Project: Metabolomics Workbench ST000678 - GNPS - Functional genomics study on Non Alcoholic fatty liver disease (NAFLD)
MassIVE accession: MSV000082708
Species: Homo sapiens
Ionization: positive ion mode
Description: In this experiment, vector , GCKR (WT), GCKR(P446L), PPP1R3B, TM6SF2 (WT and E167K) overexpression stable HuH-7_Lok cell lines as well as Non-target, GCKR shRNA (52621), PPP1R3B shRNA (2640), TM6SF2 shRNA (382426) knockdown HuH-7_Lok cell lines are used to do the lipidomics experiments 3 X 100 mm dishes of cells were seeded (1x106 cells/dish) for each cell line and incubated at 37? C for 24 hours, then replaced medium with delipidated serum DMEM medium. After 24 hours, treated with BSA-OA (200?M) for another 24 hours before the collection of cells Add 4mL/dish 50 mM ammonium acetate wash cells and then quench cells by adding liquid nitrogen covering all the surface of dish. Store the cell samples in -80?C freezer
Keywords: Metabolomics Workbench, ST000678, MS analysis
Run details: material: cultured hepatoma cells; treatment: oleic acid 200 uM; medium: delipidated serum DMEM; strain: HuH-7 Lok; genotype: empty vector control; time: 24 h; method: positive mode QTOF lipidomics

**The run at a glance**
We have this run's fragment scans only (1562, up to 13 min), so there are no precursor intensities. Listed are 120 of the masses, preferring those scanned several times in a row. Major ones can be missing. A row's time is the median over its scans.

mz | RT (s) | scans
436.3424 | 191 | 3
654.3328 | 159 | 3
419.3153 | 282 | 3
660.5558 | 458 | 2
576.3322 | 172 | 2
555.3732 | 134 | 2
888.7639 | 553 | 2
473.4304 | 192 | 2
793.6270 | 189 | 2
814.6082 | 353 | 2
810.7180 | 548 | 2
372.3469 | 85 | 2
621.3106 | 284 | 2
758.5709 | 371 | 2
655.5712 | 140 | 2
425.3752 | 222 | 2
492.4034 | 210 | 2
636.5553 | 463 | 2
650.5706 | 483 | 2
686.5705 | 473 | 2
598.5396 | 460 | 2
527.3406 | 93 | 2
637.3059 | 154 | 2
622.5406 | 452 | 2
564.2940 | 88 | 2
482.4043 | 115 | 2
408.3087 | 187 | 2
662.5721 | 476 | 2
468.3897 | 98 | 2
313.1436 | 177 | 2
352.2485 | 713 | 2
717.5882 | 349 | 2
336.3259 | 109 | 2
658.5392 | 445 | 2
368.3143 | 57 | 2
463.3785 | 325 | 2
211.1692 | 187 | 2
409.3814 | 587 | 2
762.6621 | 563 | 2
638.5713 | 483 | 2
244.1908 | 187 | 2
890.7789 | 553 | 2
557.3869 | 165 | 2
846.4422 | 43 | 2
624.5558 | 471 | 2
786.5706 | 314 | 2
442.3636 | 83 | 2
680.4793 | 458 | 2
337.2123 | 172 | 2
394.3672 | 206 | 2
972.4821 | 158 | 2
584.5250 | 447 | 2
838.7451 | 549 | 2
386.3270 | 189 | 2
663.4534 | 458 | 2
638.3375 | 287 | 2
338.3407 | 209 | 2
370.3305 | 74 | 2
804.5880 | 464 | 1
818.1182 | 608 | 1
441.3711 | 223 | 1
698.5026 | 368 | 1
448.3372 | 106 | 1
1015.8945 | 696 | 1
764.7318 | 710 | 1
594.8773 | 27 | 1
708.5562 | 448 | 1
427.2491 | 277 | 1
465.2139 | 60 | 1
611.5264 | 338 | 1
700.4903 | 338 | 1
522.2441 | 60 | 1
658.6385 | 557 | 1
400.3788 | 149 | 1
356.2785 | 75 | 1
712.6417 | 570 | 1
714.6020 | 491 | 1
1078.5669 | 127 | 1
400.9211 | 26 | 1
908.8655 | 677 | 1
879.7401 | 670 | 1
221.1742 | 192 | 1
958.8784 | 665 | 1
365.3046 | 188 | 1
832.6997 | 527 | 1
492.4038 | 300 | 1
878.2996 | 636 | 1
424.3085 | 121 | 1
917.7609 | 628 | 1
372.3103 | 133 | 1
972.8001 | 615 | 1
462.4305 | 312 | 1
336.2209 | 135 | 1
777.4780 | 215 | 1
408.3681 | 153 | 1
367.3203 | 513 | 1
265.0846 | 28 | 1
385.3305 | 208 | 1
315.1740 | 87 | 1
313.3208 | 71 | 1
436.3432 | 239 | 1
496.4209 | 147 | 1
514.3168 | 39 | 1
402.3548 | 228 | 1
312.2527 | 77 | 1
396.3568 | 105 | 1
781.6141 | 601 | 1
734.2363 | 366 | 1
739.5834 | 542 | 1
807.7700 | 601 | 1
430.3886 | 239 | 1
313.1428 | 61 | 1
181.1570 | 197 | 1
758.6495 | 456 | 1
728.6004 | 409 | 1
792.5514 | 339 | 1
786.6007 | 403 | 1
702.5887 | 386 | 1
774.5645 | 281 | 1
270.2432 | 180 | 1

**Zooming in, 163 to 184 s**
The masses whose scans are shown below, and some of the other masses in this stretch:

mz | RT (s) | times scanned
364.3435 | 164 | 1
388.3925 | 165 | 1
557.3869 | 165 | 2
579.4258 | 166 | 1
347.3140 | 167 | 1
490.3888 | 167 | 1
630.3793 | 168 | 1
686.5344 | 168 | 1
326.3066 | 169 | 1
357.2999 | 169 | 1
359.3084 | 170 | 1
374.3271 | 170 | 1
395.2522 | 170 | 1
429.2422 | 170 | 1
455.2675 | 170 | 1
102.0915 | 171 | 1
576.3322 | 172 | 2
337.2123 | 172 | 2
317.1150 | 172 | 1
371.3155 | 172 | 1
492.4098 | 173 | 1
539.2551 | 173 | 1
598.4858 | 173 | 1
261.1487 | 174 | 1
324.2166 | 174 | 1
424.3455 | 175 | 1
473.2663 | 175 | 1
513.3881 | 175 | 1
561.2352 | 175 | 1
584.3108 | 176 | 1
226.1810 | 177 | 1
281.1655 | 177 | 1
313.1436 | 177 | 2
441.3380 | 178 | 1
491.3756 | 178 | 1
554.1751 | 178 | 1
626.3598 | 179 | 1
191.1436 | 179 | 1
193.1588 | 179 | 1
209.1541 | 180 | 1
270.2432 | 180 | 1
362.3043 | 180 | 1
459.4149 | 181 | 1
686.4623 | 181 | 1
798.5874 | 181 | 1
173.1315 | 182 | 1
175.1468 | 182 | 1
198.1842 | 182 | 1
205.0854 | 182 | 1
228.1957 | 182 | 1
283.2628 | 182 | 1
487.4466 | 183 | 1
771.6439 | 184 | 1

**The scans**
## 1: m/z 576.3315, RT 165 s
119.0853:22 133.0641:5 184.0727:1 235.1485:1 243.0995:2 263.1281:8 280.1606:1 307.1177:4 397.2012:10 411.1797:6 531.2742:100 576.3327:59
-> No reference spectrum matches. Formula candidates: C35H46NO6+ 0.24. Losses from the precursor: C2H7N to 531.2742. By mass alone: 119.0853 C9H11+.

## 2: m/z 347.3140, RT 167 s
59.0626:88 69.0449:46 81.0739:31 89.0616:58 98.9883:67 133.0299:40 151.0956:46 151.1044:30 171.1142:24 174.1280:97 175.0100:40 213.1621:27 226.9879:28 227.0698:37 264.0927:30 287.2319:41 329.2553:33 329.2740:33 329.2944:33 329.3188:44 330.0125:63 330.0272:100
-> Tentative composition C20H43O4+. Another ion of the same compound would help confirm this.

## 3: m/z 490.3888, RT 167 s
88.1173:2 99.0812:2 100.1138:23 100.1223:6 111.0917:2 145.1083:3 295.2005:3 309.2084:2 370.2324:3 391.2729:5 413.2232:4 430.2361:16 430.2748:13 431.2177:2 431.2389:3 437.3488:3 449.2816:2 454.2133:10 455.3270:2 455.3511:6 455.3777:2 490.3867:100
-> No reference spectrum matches. No formula scored well. Losses from the precursor: H2O + NH3 to 455.3511. By mass alone: 111.0917 C6H11N2+, 99.0812 C6H11O+.

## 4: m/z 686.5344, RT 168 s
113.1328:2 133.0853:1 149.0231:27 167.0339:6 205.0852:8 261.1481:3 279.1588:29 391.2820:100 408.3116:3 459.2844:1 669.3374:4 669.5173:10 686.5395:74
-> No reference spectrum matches. Formula candidates: C42H72NO6+ 0.70.

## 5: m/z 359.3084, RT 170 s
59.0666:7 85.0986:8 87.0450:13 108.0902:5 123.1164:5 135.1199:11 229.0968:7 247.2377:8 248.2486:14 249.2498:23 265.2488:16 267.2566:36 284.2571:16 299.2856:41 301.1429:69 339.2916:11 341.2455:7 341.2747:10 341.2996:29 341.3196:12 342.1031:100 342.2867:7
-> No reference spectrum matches. No formula scored well. Losses from the precursor: H2O to 341.2996. By mass alone: 123.1164 C9H15+, 87.0450 C4H7O2+.

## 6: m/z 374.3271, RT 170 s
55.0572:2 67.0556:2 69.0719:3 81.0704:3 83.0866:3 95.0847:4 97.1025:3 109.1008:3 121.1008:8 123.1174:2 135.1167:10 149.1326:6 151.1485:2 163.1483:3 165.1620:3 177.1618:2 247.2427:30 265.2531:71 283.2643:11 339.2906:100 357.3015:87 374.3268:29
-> [M+NH4]+ of MG 18:1, C21H40O4.

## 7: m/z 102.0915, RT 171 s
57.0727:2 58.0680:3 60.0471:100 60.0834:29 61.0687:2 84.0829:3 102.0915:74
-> Tentative composition C5H12NO+.

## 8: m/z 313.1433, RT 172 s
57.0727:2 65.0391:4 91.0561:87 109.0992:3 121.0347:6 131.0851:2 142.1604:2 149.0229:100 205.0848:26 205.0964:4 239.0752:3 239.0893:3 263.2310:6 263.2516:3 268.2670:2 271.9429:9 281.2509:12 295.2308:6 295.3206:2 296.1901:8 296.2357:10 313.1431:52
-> Likely Benzyl butyl phthalate, CCCCOC(=O)c1ccccc1C(=O)OCc1ccccc1 or a close isomer (C19H20O4, [M+H]+). This scan alone may not settle the call.

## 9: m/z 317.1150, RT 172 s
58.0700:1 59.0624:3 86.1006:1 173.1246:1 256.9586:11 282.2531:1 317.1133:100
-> Tentative composition C16H22KO4+. Another ion of the same compound would help confirm this.

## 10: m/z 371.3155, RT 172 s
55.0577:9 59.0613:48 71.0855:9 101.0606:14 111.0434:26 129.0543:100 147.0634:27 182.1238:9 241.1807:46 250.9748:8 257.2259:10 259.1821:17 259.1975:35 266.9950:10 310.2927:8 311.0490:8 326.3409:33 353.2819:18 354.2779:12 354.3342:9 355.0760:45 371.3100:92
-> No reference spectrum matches. No formula scored well. By mass alone: 101.0606 C5H9O2+, 71.0855 C5H11+, 59.0613 C2H7N2+.

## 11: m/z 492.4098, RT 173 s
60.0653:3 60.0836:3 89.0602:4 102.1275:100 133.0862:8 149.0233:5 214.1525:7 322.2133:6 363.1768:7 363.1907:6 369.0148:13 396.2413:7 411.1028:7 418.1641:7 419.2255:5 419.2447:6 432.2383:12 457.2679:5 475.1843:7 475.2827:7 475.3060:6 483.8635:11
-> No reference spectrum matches. No formula scored well. By mass alone: 133.0862 C6H13O3+, 102.1275 C6H16N+.

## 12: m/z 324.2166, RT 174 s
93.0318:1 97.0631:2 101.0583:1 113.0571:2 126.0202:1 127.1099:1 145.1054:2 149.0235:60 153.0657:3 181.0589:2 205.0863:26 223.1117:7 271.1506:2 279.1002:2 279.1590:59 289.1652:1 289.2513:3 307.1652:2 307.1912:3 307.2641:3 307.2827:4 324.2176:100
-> Tentative composition C18H30NO4+. This scan alone may not settle the call.

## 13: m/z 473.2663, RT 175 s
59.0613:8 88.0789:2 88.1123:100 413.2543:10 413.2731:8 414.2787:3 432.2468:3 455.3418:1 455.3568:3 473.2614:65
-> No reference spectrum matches. No formula scored well. By mass alone: 88.1123 C5H14N+, 59.0613 C2H7N2+.

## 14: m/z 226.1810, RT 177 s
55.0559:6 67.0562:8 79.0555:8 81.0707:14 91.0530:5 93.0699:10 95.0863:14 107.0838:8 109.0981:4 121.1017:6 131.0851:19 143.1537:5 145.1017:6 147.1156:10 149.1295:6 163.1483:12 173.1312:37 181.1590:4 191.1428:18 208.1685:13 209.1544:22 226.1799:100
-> Ion formula C13H24NO2+; adduct and structure open.

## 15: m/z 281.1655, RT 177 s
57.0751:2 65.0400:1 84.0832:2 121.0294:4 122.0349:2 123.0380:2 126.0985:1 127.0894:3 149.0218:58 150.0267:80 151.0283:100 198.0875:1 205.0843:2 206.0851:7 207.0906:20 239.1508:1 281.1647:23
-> Tentative composition C16H23O4+. The selected precursor is its M+2 isotope peak.

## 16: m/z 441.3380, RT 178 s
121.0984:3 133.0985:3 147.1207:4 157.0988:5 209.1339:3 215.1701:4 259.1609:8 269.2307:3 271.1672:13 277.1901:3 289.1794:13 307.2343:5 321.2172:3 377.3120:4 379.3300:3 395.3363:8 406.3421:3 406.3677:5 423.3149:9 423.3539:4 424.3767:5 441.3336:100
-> Tentative composition C29H45O3+. This scan alone may not settle the call.

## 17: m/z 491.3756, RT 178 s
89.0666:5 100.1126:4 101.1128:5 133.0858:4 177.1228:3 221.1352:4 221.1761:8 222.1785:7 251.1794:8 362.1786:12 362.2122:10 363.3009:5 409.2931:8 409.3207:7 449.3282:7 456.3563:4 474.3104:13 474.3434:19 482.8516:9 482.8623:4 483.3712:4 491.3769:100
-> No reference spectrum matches. No formula scored well. Losses from the precursor: C3H6 to 449.3282. By mass alone: 100.1126 C6H14N+.

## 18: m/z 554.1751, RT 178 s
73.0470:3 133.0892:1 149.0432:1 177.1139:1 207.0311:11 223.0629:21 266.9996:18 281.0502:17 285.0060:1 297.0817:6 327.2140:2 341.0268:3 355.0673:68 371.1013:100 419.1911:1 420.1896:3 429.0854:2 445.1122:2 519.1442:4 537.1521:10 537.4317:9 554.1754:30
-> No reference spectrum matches. Formula candidates: C27H28N3O10+ 0.16.

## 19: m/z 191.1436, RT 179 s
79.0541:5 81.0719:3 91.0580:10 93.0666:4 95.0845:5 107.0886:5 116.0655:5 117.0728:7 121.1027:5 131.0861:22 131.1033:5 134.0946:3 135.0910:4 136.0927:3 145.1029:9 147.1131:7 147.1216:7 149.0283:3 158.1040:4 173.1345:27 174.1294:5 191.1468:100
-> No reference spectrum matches. No formula scored well. Losses from the precursor: C2H6O to 145.1029. By mass alone: 131.0861 C10H11+, 79.0541 C6H7+.

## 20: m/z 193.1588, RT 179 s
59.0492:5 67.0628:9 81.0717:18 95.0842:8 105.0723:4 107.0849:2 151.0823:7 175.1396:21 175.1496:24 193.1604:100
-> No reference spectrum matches. No formula scored well. By mass alone: 107.0849 C8H11+, 59.0492 C3H7O+.

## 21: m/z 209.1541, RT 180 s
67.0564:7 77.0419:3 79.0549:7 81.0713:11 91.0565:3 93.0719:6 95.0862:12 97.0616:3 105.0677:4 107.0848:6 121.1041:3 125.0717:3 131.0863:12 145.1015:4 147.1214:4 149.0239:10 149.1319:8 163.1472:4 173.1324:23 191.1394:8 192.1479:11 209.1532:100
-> Ion formula C13H21O2+; adduct and structure open. This scan alone may not settle the call.

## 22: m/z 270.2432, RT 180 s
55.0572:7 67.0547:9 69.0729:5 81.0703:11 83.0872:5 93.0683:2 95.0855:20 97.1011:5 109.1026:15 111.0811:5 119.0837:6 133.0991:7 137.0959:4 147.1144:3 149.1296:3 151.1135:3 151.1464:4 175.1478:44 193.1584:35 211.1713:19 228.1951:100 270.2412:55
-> Ion formula C16H32NO2+; adduct and structure open.

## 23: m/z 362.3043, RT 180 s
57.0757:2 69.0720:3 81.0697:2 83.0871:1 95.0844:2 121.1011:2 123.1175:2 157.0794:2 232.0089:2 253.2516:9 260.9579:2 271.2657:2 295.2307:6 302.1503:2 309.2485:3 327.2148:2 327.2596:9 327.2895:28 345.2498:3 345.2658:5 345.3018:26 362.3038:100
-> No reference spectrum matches. No formula scored well. By mass alone: 123.1175 C9H15+, 121.1011 C9H13+, 81.0697 C6H9+.

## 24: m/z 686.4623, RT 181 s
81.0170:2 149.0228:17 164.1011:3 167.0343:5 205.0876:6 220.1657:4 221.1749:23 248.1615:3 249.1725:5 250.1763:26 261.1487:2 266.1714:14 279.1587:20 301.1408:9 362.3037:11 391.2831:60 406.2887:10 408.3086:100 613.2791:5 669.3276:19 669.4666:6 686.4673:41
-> Tentative composition C40H64NO8+. Another ion of the same compound would help confirm this.

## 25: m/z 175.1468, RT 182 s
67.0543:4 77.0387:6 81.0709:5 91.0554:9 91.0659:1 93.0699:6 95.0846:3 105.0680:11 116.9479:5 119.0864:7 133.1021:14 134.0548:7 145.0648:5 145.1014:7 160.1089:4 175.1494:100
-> Ion formula C13H19+; adduct and structure open. May be an in-source fragment.

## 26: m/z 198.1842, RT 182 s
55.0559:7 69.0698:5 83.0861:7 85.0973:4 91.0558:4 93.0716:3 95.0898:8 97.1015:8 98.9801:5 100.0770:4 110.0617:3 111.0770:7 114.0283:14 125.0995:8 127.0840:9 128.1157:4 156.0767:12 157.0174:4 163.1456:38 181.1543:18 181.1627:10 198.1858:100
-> Tentative composition C12H24NO+.

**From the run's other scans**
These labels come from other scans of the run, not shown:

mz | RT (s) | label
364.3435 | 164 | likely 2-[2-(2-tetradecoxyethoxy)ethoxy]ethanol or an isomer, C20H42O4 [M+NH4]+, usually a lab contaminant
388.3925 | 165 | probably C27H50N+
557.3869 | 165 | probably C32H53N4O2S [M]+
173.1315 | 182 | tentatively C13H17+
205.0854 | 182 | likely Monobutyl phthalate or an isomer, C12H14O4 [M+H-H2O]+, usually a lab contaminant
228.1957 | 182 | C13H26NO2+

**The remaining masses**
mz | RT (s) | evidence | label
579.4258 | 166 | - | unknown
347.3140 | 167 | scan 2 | tentatively C20H43O4+
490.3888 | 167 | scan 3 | unknown
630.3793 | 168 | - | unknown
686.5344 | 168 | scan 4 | unknown
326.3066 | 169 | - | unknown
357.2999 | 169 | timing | probably [M+H]+ of the molecule that gives 374.3271 (MG 18:1)
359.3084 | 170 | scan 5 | unknown
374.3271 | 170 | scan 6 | MG 18:1, C21H40O4 [M+NH4]+
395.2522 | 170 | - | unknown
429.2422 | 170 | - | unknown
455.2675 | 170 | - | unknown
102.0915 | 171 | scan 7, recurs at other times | tentatively C5H12NO+ (perhaps background, or a peak's tail)
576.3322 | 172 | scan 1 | unknown
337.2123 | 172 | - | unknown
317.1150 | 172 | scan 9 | tentatively C16H22KO4+
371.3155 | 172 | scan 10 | unknown
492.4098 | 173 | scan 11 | unknown
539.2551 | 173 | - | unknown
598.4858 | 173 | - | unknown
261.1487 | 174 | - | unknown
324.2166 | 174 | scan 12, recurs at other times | tentatively C18H30NO4+ (perhaps background, or a peak's tail)
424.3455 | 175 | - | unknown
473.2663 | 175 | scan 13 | unknown
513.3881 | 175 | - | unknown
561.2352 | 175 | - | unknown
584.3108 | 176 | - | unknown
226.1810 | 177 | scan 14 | C13H24NO2+
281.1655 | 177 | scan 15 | perhaps an isotope peak of C16H23O4+
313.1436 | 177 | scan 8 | likely Benzyl butyl phthalate or an isomer, C19H20O4 [M+H]+, usually a lab contaminant
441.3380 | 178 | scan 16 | tentatively C29H45O3+
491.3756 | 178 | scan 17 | unknown
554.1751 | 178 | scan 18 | unknown
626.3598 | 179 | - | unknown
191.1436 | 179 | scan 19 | unknown
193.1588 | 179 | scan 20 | unknown
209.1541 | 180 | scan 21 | probably C13H21O2+
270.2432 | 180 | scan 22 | C16H32NO2+
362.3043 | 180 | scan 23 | unknown
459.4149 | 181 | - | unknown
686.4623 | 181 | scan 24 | tentatively C40H64NO8+
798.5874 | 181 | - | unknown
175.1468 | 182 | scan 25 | probably C13H19+
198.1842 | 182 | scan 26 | tentatively C12H24NO+
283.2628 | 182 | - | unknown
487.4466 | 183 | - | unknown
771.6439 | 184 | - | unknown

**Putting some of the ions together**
- At 170 s, 2 masses probably come from one molecule, MG 18:1 (C21H40O4): 374.3271 [M+NH4]+ and 357.2999 [M+H]+.